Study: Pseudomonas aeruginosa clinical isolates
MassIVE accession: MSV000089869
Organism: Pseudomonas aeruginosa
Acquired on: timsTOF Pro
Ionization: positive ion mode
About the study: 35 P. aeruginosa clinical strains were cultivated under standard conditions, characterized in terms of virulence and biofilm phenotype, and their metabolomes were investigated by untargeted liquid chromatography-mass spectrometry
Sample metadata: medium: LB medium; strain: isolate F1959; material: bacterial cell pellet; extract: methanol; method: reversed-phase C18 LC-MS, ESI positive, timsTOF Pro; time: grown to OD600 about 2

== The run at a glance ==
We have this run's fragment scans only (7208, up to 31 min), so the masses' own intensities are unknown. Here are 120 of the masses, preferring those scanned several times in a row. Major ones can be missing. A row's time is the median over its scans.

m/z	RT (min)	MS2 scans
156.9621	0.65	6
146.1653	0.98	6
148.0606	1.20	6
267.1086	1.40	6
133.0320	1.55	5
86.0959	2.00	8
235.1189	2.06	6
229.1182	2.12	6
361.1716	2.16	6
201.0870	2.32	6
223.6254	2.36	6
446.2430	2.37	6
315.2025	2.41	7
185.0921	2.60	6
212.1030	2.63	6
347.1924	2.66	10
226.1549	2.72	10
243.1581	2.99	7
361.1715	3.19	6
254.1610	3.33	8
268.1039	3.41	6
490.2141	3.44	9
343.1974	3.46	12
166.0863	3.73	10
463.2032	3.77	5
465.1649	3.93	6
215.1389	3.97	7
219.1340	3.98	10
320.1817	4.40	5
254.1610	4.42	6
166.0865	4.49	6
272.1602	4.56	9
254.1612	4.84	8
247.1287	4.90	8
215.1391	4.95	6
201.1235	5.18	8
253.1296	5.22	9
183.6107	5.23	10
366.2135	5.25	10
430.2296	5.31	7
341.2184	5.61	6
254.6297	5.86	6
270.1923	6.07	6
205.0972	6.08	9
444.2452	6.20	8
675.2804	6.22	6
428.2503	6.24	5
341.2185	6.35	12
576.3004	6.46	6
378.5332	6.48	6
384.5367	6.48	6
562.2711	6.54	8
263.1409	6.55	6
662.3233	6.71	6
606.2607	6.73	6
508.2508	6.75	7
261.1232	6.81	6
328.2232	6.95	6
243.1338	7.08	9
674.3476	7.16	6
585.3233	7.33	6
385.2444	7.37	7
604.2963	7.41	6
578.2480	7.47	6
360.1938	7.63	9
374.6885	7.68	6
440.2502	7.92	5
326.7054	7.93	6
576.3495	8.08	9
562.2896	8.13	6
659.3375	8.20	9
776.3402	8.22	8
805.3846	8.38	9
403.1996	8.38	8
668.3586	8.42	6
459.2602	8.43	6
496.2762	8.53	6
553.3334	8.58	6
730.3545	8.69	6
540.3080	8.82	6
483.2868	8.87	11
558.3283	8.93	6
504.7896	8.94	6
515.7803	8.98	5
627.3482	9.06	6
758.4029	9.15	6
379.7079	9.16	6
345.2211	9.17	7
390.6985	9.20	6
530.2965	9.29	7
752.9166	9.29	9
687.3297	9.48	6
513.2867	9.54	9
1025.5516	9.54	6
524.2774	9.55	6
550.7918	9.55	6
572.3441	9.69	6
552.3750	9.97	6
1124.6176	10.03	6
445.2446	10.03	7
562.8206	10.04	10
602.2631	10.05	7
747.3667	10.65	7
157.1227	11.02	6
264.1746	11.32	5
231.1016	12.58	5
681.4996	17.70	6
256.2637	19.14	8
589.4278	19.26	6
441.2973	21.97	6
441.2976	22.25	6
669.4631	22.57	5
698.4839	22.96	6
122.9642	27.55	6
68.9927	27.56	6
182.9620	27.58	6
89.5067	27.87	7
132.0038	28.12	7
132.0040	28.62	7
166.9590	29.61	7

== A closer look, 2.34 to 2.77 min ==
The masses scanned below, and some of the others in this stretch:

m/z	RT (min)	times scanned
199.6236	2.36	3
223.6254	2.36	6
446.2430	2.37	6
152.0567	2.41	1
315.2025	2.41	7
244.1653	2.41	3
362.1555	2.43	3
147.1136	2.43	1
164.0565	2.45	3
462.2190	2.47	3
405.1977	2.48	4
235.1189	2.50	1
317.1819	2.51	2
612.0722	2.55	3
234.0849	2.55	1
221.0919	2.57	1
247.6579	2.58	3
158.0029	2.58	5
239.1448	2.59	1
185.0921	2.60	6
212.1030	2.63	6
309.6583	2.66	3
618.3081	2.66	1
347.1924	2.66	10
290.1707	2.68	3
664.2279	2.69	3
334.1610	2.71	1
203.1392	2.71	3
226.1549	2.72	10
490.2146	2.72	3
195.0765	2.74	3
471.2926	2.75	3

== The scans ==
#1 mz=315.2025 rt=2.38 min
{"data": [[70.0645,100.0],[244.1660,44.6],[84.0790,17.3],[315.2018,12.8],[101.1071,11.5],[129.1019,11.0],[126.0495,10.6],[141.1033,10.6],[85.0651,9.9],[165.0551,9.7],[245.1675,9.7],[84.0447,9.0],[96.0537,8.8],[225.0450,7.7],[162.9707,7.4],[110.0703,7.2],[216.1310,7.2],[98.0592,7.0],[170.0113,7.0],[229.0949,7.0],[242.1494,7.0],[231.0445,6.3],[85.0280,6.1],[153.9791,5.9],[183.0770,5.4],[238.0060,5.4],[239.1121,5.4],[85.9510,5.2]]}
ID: Ion C14H27N4O4+, likely [M+H]+ of C14H26N4O4; structure open. (p = 0.79).
Possible structures for C14H26N4O4 [M+H]+ (probability):
  Pro-Lys-Ala, CC(NC(=O)C(CCCCN)NC(=O)C1CCCN1)C(=O)O, p=14%
  prolylalanyllysine, CC(NC(=O)C1CCCN1)C(=O)NC(CCCCN)C(=O)O, p=11%
  alanylprolyllysine, CC(N)C(=O)N1CCCC1C(=O)NC(CCCCN)C(=O)O, p=7%
  Lys-Pro-Ala, CC(NC(=O)C1CCCN1C(=O)C(N)CCCCN)C(=O)O, p=5%
  something else, p=63%
Annotated peaks:
  70.0645 = C4H8N+
  84.0447 = C4H6NO+
  85.0280 = C4H5O2+
  85.0651 = C5H9O+
  98.0592 = C5H8NO+
  101.1071 = C5H13N2+
  129.1019 = C6H13N2O+
  141.1033 = C7H13N2O+
  165.0551 = C9H9O3+
  183.0770 = C8H11N2O3+
  242.1494 = C11H20N3O3+ loss of C3H7NO
  244.1660 = C11H22N3O3+ loss of C3H5NO
  315.2018 = C14H27N4O4+ precursor

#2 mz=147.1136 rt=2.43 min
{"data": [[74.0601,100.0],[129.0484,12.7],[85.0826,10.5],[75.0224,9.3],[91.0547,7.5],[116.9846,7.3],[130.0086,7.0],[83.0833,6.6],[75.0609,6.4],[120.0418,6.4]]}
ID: Best ion formula, uncertain: C6H15N2O2+. A better scan would help confirm this. (p = 0.80).
Annotated peaks:
  74.0601 = C3H8NO+ loss of C3H7NO

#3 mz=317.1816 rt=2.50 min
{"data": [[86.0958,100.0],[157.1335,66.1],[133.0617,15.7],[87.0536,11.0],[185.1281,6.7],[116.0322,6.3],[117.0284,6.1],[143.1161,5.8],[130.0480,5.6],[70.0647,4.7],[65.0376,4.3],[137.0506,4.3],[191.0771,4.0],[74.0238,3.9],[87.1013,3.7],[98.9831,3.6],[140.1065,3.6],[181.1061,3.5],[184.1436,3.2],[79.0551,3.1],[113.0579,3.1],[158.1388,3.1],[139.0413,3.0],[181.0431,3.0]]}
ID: Ion C13H25N4O5+, likely [M+H]+ of C13H24N4O5; structure open. (p = 0.96). Likely class: Polypeptides.
Possible structures for C13H24N4O5 [M+H]+ (probability):
  Ala-Ile-Asn, CCC(C)C(NC(=O)C(C)N)C(=O)NC(CC(N)=O)C(=O)O, p=16%
  something else, p=84%
Annotated peaks:
  70.0647 = C4H8N+
  86.0958 = C5H12N+
  133.0617 = C4H9N2O3+
  157.1335 = C8H17N2O+
  185.1281 = C9H17N2O2+
  191.0771 = C5H11N4O4+

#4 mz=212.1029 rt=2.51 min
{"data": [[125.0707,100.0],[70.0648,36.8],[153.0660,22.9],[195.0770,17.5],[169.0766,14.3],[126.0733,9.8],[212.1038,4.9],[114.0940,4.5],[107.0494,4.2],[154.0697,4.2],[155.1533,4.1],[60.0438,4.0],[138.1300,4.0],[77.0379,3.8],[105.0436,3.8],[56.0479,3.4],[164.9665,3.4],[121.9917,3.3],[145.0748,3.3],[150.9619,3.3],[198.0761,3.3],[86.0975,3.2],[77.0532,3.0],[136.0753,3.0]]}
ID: Ion C9H14N3O3+, likely [M+H]+ of C9H13N3O3; structure open. (p = 0.91).
Possible structures for C9H13N3O3 [M+H]+ (probability):
  NC(=O)CC1NC(=O)C2CCCN2C1=O (in silico), p=12%
  something else, p=88%
Annotated peaks:
  60.0438 = C2H6NO+
  70.0648 = C4H8N+
  107.0494 = C7H7O+
  125.0707 = C6H9N2O+ loss of C3H5NO2
  153.0660 = C7H9N2O2+ loss of C2H5NO
  195.0770 = C9H11N2O3+ loss of NH3
  212.1038 = C9H14N3O3+ precursor

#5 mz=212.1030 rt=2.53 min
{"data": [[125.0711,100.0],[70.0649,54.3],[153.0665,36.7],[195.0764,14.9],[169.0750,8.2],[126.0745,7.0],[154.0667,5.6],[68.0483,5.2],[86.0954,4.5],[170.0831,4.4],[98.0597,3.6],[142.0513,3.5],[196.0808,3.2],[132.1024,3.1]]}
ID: Ion C9H14N3O3+, likely [M+H]+ of C9H13N3O3; structure open. (p = 0.93). Likely class: Carboxylic acids and derivatives.
Possible structures for C9H13N3O3 [M+H]+ (probability):
  NC(=O)CC1NC(=O)C2CCCN2C1=O (in silico), p=12%
  something else, p=88%
Annotated peaks:
  70.0649 = C4H8N+
  125.0711 = C6H9N2O+ loss of C3H5NO2
  153.0665 = C7H9N2O2+ loss of C2H5NO
  195.0764 = C9H11N2O3+ loss of NH3

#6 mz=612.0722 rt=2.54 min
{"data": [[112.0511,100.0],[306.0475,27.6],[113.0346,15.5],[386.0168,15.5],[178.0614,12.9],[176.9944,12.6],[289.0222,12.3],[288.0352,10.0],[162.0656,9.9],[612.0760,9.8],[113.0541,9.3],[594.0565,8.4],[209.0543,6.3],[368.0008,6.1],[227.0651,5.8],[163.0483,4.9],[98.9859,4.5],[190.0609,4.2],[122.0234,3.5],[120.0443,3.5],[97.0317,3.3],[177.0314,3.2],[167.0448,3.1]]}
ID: Ion C18H24N5O15P2+, likely [M+H]+ of C18H23N5O15P2; structure open. (p = 0.92). Likely class: Pyrimidine nucleotides.
Possible structures for C18H23N5O15P2 [M+H]+ (probability):
  Nc1ccn(C2OC3COP(=O)(O)OC4C(COP(=O)(O)OC3C2O)OC(n2ccc(=O)[nH]c2=O)C4O)c(=O)n1, p=11%
  Nc1ccn(C2OC(COP(=O)(O)OC3C(CO)OC(n4ccc(=O)[nH]c4=O)C3O)C3OP(=O)(O)OC32)c(=O)n1 (in silico), p=6%
  something else, p=83%
Annotated peaks:
  112.0511 = C4H6N3O+
  113.0346 = C4H5N2O2+
  162.0656 = C8H8N3O+
  176.9944 = C5H6O5P+
  178.0614 = C8H8N3O2+
  190.0609 = C9H8N3O2+
  289.0222 = C9H10N2O7P+
  612.0760 = C18H24N5O15P2+ precursor

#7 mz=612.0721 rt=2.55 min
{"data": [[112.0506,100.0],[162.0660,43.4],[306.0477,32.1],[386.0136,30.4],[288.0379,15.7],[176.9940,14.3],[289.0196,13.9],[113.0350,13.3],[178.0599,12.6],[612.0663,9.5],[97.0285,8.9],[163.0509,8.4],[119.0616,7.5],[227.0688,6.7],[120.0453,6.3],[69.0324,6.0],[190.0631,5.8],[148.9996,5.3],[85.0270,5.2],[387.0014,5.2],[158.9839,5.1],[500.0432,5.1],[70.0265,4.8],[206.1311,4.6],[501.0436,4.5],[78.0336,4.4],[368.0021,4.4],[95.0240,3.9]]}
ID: Ion C18H24N5O15P2+, likely [M+H]+ of C18H23N5O15P2; structure open. (p = 0.92). Likely class: Pyrimidine nucleotides.
Possible structures for C18H23N5O15P2 [M+H]+ (probability):
  Nc1ccn(C2OC3COP(=O)(O)OC4C(COP(=O)(O)OC3C2O)OC(n2ccc(=O)[nH]c2=O)C4O)c(=O)n1, p=11%
  Nc1ccn(C2OC(COP(=O)(O)OC3C(CO)OC(n4ccc(=O)[nH]c4=O)C3O)C3OP(=O)(O)OC32)c(=O)n1 (in silico), p=6%
  something else, p=83%
Annotated peaks:
  78.0336 = C5H4N+
  97.0285 = C5H5O2+
  112.0506 = C4H6N3O+
  113.0350 = C4H5N2O2+
  120.0453 = C7H6NO+
  148.9996 = C4H6O4P+
  158.9839 = C5H4O4P+
  162.0660 = C8H8N3O+
  163.0509 = C8H7N2O2+
  176.9940 = C5H6O5P+
  190.0631 = C7H13NO3P+

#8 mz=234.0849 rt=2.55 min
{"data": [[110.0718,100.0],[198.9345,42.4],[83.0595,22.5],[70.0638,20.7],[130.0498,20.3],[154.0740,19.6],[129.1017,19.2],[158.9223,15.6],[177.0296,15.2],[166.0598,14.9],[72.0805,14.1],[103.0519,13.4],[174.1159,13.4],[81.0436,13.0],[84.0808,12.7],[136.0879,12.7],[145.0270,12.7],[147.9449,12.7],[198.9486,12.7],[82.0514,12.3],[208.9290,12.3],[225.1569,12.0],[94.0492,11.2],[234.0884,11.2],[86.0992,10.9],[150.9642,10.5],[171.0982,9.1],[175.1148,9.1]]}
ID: Elutes with scan 4, and the two masses fit one molecule, C9H13N3O3, as [M+H]+ there and [M+Na]+ here. So this ion is probably C9H13N3NaO3+.
Annotated peaks:
  72.0805 = C4H10N+
  83.0595 = C4H7N2+
  84.0808 = C5H10N+
  94.0492 = C2H8NO3+
  110.0718 = C5H8N3+
  129.1017 = C6H13N2O+
  130.0498 = C5H8NO3+
  136.0879 = C7H10N3+ loss of C2H3NaO3
  154.0740 = C7H10N2O2+•

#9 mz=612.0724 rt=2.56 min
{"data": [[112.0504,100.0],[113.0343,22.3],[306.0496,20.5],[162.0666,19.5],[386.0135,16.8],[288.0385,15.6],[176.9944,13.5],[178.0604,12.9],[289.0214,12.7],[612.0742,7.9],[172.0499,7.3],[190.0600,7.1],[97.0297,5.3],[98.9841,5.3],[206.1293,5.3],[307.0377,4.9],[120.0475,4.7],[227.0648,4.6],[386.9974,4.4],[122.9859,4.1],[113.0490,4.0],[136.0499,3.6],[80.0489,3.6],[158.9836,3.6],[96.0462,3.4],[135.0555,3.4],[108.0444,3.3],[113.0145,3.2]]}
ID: Ion C18H24N5O15P2+, likely [M+H]+ of C18H23N5O15P2; structure open. (p = 0.91).
Possible structures for C18H23N5O15P2 [M+H]+ (probability):
  Nc1ccn(C2OC3COP(=O)(O)OC4C(COP(=O)(O)OC3C2O)OC(n2ccc(=O)[nH]c2=O)C4O)c(=O)n1, p=11%
  Nc1ccn(C2OC(COP(=O)(O)OC3C(CO)OC(n4ccc(=O)[nH]c4=O)C3O)C3OP(=O)(O)OC32)c(=O)n1 (in silico), p=6%
  something else, p=83%
Annotated peaks:
  98.9841 = H4O4P+
  112.0504 = C4H6N3O+
  113.0343 = C4H5N2O2+
  162.0666 = C8H8N3O+
  176.9944 = C5H6O5P+
  178.0604 = C8H8N3O2+
  206.1293 = C11H16N3O+
  612.0742 = C18H24N5O15P2+ precursor

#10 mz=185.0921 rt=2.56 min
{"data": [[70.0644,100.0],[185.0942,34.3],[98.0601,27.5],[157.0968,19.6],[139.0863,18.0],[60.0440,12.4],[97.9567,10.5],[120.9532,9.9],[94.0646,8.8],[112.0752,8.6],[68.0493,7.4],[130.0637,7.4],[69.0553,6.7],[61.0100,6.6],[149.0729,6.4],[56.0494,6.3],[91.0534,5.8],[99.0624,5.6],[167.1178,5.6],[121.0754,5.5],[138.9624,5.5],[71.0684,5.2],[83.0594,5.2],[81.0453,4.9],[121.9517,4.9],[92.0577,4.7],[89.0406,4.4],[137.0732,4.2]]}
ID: Ion C8H13N2O3+, likely [M+H]+ of C8H12N2O3; structure open. (p = 0.82). Likely class: Carboxylic acids and derivatives.
Possible structures for C8H12N2O3 [M+H]+ (probability):
  O=C1NC(CO)C(=O)N2CCCC12, p=29%
  7-(hydroxymethyl)-5,8-diazaspiro[3.5]nonane-6,9-dione, O=C1NC2(CCC2)C(=O)NC1CO, p=10%
  2-[[(2S)-pyrrolidine-2-carbonyl]amino]prop-2-enoic acid, C=C(NC(=O)C1CCCN1)C(=O)O (in silico), p=5%
  something else, p=56%
Annotated peaks:
  56.0494 = C3H6N+
  60.0440 = C2H6NO+
  68.0493 = C4H6N+
  70.0644 = C4H8N+
  81.0453 = C4H5N2+
  91.0534 = C7H7+ loss of CH6N2O3
  94.0646 = C6H8N+ loss of C2H5NO3
  98.0601 = C5H8NO+ loss of C3H5NO2
  112.0752 = C6H10NO+ loss of C2H3NO2
  121.0754 = C7H9N2+ loss of CH2O2 + H2O
  139.0863 = C7H11N2O+ loss of CH2O2
  157.0968 = C7H13N2O2+ loss of CO
  185.0942 = C8H13N2O3+ precursor

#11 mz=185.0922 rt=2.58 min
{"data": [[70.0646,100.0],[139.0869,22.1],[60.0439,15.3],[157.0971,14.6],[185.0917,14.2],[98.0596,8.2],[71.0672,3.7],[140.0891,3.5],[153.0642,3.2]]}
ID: Composition C8H13N2O3+; not identified further. (p = 1.00). Likely class: Carboxylic acids and derivatives.
Possible structures for C8H12N2O3 [M+H]+ (probability):
  O=C1NC(CO)C(=O)N2CCCC12, p=47%
  something else, p=53%
Annotated peaks:
  60.0439 = C2H6NO+
  70.0646 = C4H8N+
  98.0596 = C5H8NO+ loss of C3H5NO2
  139.0869 = C7H11N2O+ loss of CH2O2
  157.0971 = C7H13N2O2+ loss of CO
  185.0917 = C8H13N2O3+ precursor

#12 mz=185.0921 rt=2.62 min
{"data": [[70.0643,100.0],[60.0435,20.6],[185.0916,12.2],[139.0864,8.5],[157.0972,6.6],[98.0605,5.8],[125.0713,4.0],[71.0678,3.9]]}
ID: Ion C8H13N2O3+, likely [M+H]+ of C8H12N2O3; structure open. A better scan would help confirm this. (p = 0.76).
Possible structures for C8H12N2O3 [M+H]+ (probability):
  O=C1NC(CO)C(=O)N2CCCC12, p=27%
  7-(hydroxymethyl)-5,8-diazaspiro[3.5]nonane-6,9-dione, O=C1NC2(CCC2)C(=O)NC1CO, p=9%
  2-[[(2S)-pyrrolidine-2-carbonyl]amino]prop-2-enoic acid, C=C(NC(=O)C1CCCN1)C(=O)O (in silico), p=4%
  something else, p=60%
Annotated peaks:
  60.0435 = C2H6NO+
  70.0643 = C4H8N+
  98.0605 = C5H8NO+ loss of C3H5NO2
  139.0864 = C7H11N2O+ loss of CH2O2
  157.0972 = C7H13N2O2+ loss of CO
  185.0916 = C8H13N2O3+ precursor

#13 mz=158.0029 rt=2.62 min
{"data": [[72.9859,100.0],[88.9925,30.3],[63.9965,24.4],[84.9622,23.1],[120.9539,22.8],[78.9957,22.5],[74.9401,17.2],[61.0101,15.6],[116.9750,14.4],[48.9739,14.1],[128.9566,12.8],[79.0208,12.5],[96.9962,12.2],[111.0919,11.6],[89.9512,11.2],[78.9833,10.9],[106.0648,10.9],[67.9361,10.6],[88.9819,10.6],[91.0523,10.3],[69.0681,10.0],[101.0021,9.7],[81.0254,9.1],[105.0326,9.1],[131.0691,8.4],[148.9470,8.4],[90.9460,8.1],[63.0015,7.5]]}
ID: Reads as inorganic or metal-containing ion. A better scan would help confirm this. (p = 0.78)

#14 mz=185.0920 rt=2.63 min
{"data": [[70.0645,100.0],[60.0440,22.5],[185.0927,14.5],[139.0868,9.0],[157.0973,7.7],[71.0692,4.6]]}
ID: Composition C8H13N2O3+; not identified further. (p = 1.00). Likely class: Carboxylic acids and derivatives.
Possible structures for C8H12N2O3 [M+H]+ (probability):
  O=C1NC(CO)C(=O)N2CCCC12, p=47%
  something else, p=53%
Annotated peaks:
  60.0440 = C2H6NO+
  70.0645 = C4H8N+
  139.0868 = C7H11N2O+ loss of CH2O2
  157.0973 = C7H13N2O2+ loss of CO
  185.0927 = C8H13N2O3+ precursor

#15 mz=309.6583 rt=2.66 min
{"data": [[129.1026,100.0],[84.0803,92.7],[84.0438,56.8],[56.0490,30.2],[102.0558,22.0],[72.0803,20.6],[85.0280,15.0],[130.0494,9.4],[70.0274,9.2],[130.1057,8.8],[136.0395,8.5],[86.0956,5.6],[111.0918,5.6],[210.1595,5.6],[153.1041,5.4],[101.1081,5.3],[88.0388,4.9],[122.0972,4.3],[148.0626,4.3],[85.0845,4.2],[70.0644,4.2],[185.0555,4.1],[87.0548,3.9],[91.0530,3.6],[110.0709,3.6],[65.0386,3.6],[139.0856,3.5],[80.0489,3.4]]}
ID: By mass alone: 102.0558 C4H8NO2+, 101.1081 C5H13N2+, 85.0280 C4H5O2+, 84.0803 C5H10N+, 84.0438 C4H6NO+, 72.0803 C4H10N+, 56.0490 C3H6N+.

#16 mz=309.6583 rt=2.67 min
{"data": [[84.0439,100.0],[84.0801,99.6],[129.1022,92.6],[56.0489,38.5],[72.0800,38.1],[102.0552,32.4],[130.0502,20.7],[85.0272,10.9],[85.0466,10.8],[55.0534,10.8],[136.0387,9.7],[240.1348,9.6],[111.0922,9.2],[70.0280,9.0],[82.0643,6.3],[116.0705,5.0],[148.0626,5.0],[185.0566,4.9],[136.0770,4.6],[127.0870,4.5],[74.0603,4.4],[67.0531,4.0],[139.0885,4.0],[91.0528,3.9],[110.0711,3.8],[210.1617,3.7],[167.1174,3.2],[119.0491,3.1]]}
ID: By mass alone: 102.0552 C4H8NO2+, 84.0801 C5H10N+, 84.0439 C4H6NO+, 72.0800 C4H10N+, 70.0280 C3H4NO+, 56.0489 C3H6N+.

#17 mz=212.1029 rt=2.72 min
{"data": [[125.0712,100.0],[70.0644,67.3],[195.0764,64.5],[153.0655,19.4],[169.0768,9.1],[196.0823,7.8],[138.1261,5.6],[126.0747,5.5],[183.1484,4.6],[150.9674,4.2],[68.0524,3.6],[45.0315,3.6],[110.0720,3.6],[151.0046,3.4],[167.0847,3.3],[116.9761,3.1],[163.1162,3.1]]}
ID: Ion C9H14N3O3+, likely [M+H]+ of C9H13N3O3; structure open. (p = 0.89). Likely class: Carboxylic acids and derivatives. A better scan would help confirm this.
Possible structures for C9H13N3O3 [M+H]+ (probability):
  NC(=O)CC1NC(=O)C2CCCN2C1=O (in silico), p=12%
  something else, p=88%
Annotated peaks:
  70.0644 = C4H8N+
  125.0712 = C6H9N2O+ loss of C3H5NO2
  153.0655 = C7H9N2O2+ loss of C2H5NO
  195.0764 = C9H11N2O3+ loss of NH3

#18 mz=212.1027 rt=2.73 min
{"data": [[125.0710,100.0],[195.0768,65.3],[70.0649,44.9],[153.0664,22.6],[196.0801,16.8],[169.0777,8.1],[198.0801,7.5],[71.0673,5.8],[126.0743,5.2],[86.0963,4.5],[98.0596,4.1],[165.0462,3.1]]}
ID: Ion C9H14N3O3+, likely [M+H]+ of C9H13N3O3; structure open. (p = 0.94). Likely class: Carboxylic acids and derivatives.
Possible structures for C9H13N3O3 [M+H]+ (probability):
  NC(=O)CC1NC(=O)C2CCCN2C1=O (in silico), p=12%
  something else, p=88%
Annotated peaks:
  70.0649 = C4H8N+
  86.0963 = C5H12N+
  98.0596 = C5H8NO+
  125.0710 = C6H9N2O+ loss of C3H5NO2
  153.0664 = C7H9N2O2+ loss of C2H5NO
  195.0768 = C9H11N2O3+ loss of NH3

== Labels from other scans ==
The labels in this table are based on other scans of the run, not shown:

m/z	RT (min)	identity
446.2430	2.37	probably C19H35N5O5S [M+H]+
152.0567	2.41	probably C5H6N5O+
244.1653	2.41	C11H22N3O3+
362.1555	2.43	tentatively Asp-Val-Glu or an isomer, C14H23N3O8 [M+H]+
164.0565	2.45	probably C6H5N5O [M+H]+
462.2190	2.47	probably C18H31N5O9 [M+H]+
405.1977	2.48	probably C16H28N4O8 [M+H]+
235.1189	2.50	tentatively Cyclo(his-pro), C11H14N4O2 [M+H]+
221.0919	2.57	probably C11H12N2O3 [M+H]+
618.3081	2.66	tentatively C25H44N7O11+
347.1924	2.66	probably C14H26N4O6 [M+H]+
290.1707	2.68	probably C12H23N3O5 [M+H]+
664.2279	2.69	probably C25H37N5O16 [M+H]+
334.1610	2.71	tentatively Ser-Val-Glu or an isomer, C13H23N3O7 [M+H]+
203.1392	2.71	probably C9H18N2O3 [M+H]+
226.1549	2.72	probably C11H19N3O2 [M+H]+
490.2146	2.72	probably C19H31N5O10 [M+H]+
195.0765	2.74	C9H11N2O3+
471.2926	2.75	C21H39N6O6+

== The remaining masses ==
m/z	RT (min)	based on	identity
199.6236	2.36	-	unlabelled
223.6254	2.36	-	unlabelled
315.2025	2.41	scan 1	probably C14H26N4O4 [M+H]+
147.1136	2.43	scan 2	tentatively C6H15N2O2+
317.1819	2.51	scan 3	probably C13H24N4O5 [M+H]+
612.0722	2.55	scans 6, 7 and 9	probably C18H23N5O15P2 [M+H]+
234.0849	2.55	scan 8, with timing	probably [M+Na]+ of the molecule that gives 212.1030 (C9H13N3O3)
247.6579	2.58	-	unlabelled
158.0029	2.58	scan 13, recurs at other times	probably an inorganic or metal-containing ion (perhaps background, or a peak's tail)
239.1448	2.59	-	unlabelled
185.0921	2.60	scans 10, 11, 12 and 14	probably C8H12N2O3 [M+H]+
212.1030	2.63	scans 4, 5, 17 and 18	probably C9H13N3O3 [M+H]+
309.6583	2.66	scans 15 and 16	unlabelled

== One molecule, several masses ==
- At 2.63 min, 2 masses probably come from one molecule, C9H13N3O3: 212.1030 [M+H]+ and 234.0849 [M+Na]+.